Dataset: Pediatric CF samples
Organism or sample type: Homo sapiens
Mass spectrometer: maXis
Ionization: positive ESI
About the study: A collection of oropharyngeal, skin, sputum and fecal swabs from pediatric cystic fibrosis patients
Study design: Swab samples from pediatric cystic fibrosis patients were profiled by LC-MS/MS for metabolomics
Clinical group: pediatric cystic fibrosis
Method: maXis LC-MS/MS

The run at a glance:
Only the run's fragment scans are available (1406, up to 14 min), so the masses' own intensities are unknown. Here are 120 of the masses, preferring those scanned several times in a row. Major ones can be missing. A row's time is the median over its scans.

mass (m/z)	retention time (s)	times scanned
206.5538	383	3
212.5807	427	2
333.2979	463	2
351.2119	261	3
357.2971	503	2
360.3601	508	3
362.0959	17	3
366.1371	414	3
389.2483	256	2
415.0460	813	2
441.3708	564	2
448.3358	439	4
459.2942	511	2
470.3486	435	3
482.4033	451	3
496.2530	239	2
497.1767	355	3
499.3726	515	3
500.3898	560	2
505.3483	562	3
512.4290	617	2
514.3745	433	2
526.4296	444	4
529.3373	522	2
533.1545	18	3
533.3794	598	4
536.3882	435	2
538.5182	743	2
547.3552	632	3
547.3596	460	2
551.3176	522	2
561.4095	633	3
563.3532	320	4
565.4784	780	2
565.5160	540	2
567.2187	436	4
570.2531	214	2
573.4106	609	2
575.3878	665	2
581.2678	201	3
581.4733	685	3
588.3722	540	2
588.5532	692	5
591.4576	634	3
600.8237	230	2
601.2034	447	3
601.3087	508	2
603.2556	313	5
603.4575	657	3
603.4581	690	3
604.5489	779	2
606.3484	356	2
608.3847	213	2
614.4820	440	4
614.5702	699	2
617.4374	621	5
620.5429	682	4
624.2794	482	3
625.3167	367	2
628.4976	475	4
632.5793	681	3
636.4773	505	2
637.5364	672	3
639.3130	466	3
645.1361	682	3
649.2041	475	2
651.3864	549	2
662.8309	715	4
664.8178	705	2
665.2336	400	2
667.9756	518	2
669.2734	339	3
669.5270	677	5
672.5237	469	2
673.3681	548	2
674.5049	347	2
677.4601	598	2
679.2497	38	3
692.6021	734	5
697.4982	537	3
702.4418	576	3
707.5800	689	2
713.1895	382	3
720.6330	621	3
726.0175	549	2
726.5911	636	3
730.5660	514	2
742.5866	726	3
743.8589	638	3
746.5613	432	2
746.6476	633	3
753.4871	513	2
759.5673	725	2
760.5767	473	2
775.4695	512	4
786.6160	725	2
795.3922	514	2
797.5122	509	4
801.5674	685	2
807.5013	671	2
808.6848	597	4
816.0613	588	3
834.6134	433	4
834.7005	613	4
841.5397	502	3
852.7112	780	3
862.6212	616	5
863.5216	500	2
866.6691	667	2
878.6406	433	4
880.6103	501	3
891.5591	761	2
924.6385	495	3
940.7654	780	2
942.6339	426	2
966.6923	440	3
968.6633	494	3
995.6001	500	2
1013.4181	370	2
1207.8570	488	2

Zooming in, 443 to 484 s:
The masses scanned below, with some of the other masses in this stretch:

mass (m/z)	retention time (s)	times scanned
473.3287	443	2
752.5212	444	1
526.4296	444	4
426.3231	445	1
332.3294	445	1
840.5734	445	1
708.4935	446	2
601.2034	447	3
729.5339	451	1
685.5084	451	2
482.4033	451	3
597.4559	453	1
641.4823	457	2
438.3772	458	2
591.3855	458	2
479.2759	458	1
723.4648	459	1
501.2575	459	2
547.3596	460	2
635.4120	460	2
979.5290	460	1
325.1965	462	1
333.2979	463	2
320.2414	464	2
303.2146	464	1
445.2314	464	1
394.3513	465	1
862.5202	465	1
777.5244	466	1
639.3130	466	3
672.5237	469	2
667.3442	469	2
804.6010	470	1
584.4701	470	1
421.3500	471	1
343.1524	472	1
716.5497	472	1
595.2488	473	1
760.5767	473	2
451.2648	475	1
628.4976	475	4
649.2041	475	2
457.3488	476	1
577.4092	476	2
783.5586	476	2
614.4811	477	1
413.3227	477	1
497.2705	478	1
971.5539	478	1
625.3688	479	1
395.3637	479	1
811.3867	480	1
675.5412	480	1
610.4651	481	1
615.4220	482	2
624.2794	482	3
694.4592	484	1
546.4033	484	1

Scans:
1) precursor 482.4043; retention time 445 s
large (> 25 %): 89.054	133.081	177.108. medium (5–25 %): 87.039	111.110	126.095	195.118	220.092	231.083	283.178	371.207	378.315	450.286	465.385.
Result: The ion is C25H56NO7+. A better scan would help confirm this. Much of the strong signal is not assigned to this ion.

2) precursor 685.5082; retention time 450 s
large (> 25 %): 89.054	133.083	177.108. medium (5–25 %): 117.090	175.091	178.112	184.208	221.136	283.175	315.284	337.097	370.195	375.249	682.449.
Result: Ion formula probably C35H73O12+. A better scan would help confirm this. Much of the strong signal is not assigned to this ion.

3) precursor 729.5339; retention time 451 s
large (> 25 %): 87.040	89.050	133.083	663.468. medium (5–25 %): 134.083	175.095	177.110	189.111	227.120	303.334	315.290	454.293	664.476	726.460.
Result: Ion formula probably C37H77O13+. A better scan would help confirm this. Much of the strong signal is not assigned to this ion.

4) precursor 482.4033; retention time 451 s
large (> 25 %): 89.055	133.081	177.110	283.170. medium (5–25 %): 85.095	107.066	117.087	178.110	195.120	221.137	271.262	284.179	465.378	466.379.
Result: The ion is C25H56NO7+. A better scan would help confirm this. Much of the strong signal is not assigned to this ion.

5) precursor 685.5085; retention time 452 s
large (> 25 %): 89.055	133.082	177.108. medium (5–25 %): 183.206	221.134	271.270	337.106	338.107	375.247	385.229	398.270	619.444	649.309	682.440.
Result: Ion formula probably C35H73O12+. A better scan would help confirm this. Much of the strong signal is not assigned to this ion.

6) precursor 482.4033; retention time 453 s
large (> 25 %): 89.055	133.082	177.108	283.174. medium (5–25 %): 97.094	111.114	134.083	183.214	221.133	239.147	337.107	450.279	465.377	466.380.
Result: The ion is C25H56NO7+. A better scan would help confirm this. Much of the strong signal is not assigned to this ion.

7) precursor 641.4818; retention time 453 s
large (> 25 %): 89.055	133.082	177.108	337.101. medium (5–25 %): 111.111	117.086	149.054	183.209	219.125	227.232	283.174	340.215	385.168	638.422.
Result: Ion formula probably C33H69O11+. A better scan would help confirm this. Much of the strong signal is not assigned to this ion.

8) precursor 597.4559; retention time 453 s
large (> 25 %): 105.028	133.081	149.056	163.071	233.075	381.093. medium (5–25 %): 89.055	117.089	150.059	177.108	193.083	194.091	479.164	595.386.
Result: Ion formula probably C31H65O10+. A better scan would help confirm this. Much of the strong signal is not assigned to this ion.

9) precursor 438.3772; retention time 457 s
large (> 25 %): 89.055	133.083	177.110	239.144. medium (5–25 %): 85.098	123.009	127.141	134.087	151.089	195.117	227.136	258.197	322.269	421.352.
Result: Ion formula probably C23H52NO6+. Much of the strong signal is not assigned to this ion.

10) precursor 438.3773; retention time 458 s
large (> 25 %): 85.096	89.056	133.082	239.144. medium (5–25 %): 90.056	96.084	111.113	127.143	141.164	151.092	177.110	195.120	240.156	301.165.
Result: Ion formula probably C23H52NO6+. A better scan would help confirm this. Much of the strong signal is not assigned to this ion.

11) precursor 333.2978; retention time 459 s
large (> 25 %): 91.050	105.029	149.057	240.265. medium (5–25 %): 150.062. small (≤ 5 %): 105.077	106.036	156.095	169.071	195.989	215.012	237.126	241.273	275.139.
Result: Ion formula probably C19H41O4+. A better scan would help confirm this. Much of the strong signal is not assigned to this ion.

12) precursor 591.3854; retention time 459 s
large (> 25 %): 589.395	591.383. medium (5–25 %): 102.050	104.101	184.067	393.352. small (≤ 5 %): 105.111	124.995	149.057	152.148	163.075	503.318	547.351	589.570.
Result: Ion formula probably C29H60KO9+. This ion alone may not settle the call.

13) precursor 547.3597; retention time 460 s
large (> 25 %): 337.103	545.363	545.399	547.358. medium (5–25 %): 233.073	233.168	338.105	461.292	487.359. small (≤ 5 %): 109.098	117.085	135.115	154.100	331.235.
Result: Ion formula probably C27H56KO8+. This ion alone may not settle the call. Much of the strong signal is not assigned to this ion.

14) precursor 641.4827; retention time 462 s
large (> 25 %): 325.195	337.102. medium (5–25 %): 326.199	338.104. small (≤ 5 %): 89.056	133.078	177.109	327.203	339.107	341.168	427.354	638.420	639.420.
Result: Ion formula probably C33H69O11+. A better scan would help confirm this.

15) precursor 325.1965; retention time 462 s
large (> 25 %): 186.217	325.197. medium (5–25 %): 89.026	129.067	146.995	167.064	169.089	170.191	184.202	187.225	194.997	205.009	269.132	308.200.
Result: Ion formula probably C16H30NaO5+. This ion alone may not settle the call. Much of the strong signal is not assigned to this ion.

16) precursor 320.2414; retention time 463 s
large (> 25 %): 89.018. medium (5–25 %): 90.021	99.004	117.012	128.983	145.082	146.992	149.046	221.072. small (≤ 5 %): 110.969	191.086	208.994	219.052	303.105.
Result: Ion formula probably C16H34NO5+. A better scan would help confirm this. Much of the strong signal is not assigned to this ion.

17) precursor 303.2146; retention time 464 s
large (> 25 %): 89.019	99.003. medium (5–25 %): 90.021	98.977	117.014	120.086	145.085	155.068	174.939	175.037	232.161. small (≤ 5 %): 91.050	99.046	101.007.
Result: Ion formula probably C16H31O5+. This ion alone may not settle the call. Much of the strong signal is not assigned to this ion.

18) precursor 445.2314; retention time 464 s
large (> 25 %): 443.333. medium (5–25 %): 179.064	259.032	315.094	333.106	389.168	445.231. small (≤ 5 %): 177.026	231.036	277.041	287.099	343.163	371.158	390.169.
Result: Ion formula probably C20H39NaO7P+. This ion alone may not settle the call. Much of the strong signal is not assigned to this ion.

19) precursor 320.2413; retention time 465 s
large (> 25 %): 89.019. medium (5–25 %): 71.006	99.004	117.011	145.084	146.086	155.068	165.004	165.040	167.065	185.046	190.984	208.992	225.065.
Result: Ion formula probably C16H34NO5+. A better scan would help confirm this. Much of the strong signal is not assigned to this ion.

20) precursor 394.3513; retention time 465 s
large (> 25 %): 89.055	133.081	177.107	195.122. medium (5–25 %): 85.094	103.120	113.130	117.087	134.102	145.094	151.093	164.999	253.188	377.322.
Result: Ion formula probably C21H48NO5+. Much of the strong signal is not assigned to this ion.

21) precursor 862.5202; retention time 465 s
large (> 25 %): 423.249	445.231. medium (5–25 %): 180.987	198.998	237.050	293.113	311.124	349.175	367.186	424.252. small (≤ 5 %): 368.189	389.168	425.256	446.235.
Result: Ion formula probably C40H82NO14P2+. This ion alone may not settle the call. Confidence 0.61.
Peaks:
293.113 C12H22O6P+
311.124 C12H24O7P+
349.175 C16H30O6P+
367.186 C16H32O7P+
423.249 C20H40O7P+
445.231 C21H35NO9+•

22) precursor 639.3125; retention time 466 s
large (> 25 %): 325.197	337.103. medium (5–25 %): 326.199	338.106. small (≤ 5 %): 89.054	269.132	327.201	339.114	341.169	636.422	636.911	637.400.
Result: Formula candidates: C34H48NaO10+, score 0.29.

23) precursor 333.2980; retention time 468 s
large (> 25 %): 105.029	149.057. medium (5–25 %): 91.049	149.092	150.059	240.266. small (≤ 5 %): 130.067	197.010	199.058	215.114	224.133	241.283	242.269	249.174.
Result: Ion formula probably C19H41O4+. A better scan would help confirm this. Much of the strong signal is not assigned to this ion.

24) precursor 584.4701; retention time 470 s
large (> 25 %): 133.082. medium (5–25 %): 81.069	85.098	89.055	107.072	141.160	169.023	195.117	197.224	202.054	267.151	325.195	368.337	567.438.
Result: Likely formula C30H62O9 ([M+NH4]+, ion C30H66NO9+). Much of the strong signal is not assigned to this ion.

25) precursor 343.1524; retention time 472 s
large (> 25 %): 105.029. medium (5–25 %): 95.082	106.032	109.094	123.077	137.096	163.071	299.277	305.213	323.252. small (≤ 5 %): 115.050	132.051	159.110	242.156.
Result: The ion is C20H23O5+. Much of the strong signal is not assigned to this ion.

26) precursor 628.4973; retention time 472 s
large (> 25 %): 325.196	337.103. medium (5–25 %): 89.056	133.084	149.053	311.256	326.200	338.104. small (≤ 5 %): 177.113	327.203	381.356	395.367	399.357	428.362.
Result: Ion formula probably C32H70NO10+.

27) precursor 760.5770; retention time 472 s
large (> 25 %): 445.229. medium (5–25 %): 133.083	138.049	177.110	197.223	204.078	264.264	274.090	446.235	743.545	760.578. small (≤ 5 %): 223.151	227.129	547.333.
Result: Ion formula probably C38H82NO13+. A better scan would help confirm this. Much of the strong signal is not assigned to this ion.

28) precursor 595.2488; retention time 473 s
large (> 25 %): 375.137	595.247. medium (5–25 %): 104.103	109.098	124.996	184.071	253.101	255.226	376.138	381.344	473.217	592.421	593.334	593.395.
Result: No confident match or formula.

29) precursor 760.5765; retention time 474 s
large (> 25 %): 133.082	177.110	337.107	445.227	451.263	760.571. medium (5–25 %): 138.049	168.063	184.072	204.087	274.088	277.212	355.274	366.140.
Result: Ion formula probably C38H82NO13+. A better scan would help confirm this.

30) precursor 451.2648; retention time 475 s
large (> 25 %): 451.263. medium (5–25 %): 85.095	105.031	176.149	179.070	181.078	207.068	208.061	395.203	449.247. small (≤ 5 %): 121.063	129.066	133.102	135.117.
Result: Neutral losses: C4H8 to 395.203. By mass alone: 135.117 C10H15+, 129.066 C5H9N2O2+.

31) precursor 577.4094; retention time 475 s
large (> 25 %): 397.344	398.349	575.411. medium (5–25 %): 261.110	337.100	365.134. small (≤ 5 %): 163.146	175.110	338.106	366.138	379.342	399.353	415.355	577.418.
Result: Ion formula probably C34H57O7+. A better scan would help confirm this. Confidence 0.81.
Candidates for C34H56O7 [M+H]+, with the chance of each:
CC1CCC2(CC3CC4C5CCC6CC(OC7OC(CO)C(O)C(O)C7O)CCC6(C)C5CCC4(C)C3C2C)OC1, p=0.11
CC(C)C(C)CCC(C)C1CCC2C3CC=C4CC(OC5OC(CO)C(O)C(O)C5O)CCC4(C)C3C(=O)CC12C, p=0.08
not listed, p=0.81
Peaks:
397.344 C28H45O+ (loss of C6H12O6)
415.355 C28H47O2+ (loss of C6H10O5)

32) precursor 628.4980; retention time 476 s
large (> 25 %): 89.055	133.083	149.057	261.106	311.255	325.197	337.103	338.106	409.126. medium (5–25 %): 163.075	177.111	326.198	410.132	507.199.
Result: Ion formula probably C32H70NO10+. This spectrum alone may not be enough to confirm it. Much of the strong signal is not assigned to this ion.

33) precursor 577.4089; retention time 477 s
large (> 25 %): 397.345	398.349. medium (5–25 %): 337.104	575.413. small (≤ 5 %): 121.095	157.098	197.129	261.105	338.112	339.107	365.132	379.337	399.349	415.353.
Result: Ion formula probably C34H57O7+. A better scan would help confirm this. Confidence 0.82.
Candidates for C34H56O7 [M+H]+, with the chance of each:
CC1CCC2(CC3CC4C5CCC6CC(OC7OC(CO)C(O)C(O)C7O)CCC6(C)C5CCC4(C)C3C2C)OC1, p=0.11
CC(C)C(C)CCC(C)C1CCC2C3CC=C4CC(OC5OC(CO)C(O)C(O)C5O)CCC4(C)C3C(=O)CC12C, p=0.08
not listed, p=0.81
Peaks:
397.345 C28H45O+ (loss of C6H12O6)

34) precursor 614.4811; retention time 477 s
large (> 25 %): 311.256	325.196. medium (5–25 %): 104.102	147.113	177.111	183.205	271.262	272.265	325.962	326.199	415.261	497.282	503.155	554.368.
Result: Ion formula probably C31H68NO10+. A better scan would help confirm this.

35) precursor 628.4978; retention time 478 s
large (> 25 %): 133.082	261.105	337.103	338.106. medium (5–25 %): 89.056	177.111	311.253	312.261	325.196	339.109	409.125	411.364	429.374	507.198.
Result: Ion formula probably C32H70NO10+. This spectrum alone may not be enough to confirm it.

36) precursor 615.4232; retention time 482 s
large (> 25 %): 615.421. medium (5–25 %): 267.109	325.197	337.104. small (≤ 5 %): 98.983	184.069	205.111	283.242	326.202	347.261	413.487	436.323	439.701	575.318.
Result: Ion formula probably C35H60NaO7+. This ion alone may not settle the call.

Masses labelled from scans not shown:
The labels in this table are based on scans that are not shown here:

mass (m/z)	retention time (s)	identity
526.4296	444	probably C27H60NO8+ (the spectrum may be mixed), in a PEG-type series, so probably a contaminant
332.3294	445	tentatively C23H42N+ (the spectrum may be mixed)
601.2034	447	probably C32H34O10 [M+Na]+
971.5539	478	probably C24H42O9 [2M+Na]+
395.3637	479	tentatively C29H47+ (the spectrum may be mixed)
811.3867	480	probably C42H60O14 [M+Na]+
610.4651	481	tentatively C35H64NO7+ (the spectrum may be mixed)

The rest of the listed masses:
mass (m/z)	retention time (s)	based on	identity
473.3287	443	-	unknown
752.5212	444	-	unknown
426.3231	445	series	likely a PEG-type polymer or detergent, in a series 44.026 Da apart in neutral mass
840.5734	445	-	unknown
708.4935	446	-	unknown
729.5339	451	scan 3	tentatively C37H77O13+ (the spectrum may be mixed)
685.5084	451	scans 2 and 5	tentatively C35H73O12+ (the spectrum may be mixed)
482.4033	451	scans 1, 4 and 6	probably C25H56NO7+ (the spectrum may be mixed), in a PEG-type series, so probably a contaminant
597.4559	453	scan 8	tentatively C31H65O10+ (the spectrum may be mixed)
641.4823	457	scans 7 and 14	tentatively C33H69O11+ (the spectrum may be mixed)
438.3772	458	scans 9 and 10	tentatively C23H52NO6+ (the spectrum may be mixed), in a PEG-type series, so probably a contaminant
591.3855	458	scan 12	tentatively C29H60KO9+
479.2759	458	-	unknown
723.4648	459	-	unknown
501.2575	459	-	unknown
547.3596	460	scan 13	tentatively C27H56KO8+ (the spectrum may be mixed)
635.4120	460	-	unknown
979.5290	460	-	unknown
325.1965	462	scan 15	tentatively C16H30NaO5+ (the spectrum may be mixed)
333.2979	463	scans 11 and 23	tentatively C19H41O4+ (the spectrum may be mixed)
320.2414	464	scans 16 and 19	tentatively C16H34NO5+ (the spectrum may be mixed)
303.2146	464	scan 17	tentatively C16H31O5+ (the spectrum may be mixed)
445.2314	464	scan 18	tentatively C20H39NaO7P+ (the spectrum may be mixed)
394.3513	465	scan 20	tentatively C21H48NO5+ (the spectrum may be mixed), in a PEG-type series, so probably a contaminant
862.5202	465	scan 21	tentatively C40H82NO14P2+
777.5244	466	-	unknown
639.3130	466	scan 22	unknown
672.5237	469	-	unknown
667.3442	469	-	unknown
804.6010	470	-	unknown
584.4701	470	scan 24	probably C30H62O9 [M+NH4]+ (the spectrum may be mixed)
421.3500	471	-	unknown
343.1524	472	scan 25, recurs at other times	probably C20H23O5+ (the spectrum may be mixed) (perhaps background, or a peak's tail)
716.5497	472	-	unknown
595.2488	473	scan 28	unknown
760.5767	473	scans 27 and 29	tentatively C38H82NO13+ (the spectrum may be mixed)
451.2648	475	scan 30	unknown
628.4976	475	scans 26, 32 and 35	tentatively C32H70NO10+
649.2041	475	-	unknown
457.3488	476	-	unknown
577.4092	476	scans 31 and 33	tentatively C34H57O7+
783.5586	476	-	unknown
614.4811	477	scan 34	tentatively C31H68NO10+
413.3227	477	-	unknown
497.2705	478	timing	probably [M+Na]+ of the molecule that gives 971.5539 (C24H42O9)
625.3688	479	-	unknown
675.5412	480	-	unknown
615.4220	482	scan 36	tentatively C35H60NaO7+
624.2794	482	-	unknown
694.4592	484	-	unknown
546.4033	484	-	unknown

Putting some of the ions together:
- At 478 s, 2 masses probably come from one molecule, C24H42O9: 971.5539 [2M+Na]+ and 497.2705 [M+Na]+.